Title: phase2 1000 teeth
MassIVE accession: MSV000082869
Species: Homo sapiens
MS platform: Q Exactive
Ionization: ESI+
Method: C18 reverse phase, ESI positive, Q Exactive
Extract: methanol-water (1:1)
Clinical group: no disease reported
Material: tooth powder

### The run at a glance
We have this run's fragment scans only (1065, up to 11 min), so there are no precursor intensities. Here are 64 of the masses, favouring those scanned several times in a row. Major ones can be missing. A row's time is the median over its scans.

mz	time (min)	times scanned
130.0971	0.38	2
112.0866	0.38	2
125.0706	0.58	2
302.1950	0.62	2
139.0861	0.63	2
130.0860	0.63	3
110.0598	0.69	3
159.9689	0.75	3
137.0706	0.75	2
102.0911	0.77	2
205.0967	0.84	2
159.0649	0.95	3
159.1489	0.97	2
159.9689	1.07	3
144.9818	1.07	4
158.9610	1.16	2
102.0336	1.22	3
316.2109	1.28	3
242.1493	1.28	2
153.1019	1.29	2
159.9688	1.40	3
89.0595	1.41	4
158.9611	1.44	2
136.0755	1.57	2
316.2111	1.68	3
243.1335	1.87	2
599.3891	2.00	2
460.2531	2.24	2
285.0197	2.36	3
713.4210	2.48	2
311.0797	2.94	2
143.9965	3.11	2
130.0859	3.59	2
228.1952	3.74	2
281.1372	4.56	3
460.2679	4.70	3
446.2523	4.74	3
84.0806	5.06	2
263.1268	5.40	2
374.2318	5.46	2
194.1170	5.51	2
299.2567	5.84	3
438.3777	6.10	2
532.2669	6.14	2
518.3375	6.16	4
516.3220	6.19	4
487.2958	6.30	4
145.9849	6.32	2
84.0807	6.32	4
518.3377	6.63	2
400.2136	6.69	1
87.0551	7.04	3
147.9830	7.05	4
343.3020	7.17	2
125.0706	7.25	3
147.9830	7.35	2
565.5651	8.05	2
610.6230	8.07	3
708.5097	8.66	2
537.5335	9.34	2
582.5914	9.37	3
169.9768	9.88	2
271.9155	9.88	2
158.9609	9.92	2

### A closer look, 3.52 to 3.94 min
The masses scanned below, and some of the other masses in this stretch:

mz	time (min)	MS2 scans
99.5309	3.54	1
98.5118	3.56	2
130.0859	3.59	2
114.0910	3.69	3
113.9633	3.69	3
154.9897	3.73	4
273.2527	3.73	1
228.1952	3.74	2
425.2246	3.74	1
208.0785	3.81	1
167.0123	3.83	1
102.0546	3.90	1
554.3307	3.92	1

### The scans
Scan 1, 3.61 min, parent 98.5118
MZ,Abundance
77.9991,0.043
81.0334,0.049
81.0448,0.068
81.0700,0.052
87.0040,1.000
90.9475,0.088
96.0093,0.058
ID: No annotation.

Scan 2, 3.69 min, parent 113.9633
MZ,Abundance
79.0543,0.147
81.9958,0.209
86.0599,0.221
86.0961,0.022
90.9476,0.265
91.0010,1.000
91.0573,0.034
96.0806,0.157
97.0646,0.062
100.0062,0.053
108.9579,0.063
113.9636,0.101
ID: Not annotated.

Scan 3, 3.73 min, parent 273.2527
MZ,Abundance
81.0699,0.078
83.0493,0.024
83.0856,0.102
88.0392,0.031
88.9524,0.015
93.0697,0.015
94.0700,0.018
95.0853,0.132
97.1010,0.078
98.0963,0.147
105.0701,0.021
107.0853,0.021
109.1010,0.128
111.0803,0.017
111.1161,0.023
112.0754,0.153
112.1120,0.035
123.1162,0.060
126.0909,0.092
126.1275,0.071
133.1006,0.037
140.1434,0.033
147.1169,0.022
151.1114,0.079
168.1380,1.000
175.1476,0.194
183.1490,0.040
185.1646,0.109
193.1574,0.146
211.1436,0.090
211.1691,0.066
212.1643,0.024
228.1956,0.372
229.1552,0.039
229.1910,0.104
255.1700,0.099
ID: Precursor loses C2H7N to 228.1956. Small ions: 126.1275 C8H16N+, 123.1162 C9H15+, 98.0963 C6H12N+, 97.1010 C7H13+, 83.0856 C6H11+.

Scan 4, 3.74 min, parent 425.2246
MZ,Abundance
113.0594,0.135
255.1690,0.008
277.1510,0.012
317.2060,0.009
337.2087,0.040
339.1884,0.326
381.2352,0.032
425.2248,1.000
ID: Ion C19H34N2NaO7+, likely [M+Na]+ of C19H34N2O7; structure open. Class: Carboxylic acids and derivatives.
Possible structures for C19H34N2O7 [M+Na]+ (probability): 0.11 C=C(C)C(=O)OCCOC(=O)NCC(C)(C)CC(C)CCNC(=O)OCCO; 0.09 C=C(C)C(=O)OCCOC(=O)NCCC(C)CC(C)(C)CNC(=O)OCCO; 0.07 C=C(C)C(=O)OCCOC(=O)NCC(C)CC(C)(C)CCNC(=O)OCCO (in silico); 0.06 C=C(C)C(=O)OCCOC(=O)NCCC(C)(C)CC(C)CNC(=O)OCCO (in silico); 0.67 other
Peak assignments: 425.2248 C19H34N2NaO7+ precursor; 381.2352 C18H34N2NaO5+; 339.1884 C15H28N2NaO5+; 337.2087 C16H30N2NaO4+; 113.0594 C6H9O2+

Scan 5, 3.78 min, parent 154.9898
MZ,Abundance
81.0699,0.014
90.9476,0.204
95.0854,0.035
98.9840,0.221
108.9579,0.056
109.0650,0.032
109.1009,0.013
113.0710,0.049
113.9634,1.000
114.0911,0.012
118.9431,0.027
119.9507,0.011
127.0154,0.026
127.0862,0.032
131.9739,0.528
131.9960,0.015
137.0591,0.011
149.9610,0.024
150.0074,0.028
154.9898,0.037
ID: Reads as inorganic or metal-containing ion.

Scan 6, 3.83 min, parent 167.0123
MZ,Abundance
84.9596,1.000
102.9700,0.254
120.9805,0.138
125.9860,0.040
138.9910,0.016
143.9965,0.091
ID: Reads as inorganic or metal-containing ion.

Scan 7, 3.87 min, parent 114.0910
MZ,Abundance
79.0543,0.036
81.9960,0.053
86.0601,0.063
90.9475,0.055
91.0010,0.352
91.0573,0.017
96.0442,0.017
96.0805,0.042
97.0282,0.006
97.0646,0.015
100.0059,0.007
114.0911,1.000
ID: Composition C6H12NO+; not identified further.

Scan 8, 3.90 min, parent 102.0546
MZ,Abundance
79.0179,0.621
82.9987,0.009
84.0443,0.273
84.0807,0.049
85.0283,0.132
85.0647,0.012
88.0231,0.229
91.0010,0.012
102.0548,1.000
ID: Ion C4H8NO2+, likely [M+H]+ of C4H7NO2; structure open.

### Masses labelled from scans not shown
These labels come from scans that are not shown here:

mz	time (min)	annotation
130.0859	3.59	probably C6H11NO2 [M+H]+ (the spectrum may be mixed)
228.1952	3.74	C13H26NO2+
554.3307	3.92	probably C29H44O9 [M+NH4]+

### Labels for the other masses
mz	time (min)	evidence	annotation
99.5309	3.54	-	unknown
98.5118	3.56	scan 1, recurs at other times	unknown (perhaps background, or a peak's tail)
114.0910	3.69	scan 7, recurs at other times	probably C6H12NO+ (perhaps background, or a peak's tail)
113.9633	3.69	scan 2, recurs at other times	unknown (perhaps background, or a peak's tail)
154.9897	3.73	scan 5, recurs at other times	probably an inorganic or metal-containing ion (perhaps background, or a peak's tail)
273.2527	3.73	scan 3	unknown
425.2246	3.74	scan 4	probably C19H34N2O7 [M+Na]+
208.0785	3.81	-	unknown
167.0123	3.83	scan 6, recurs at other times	probably an inorganic or metal-containing ion (perhaps background, or a peak's tail)
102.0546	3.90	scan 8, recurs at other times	probably C4H7NO2 [M+H]+ (perhaps background, or a peak's tail)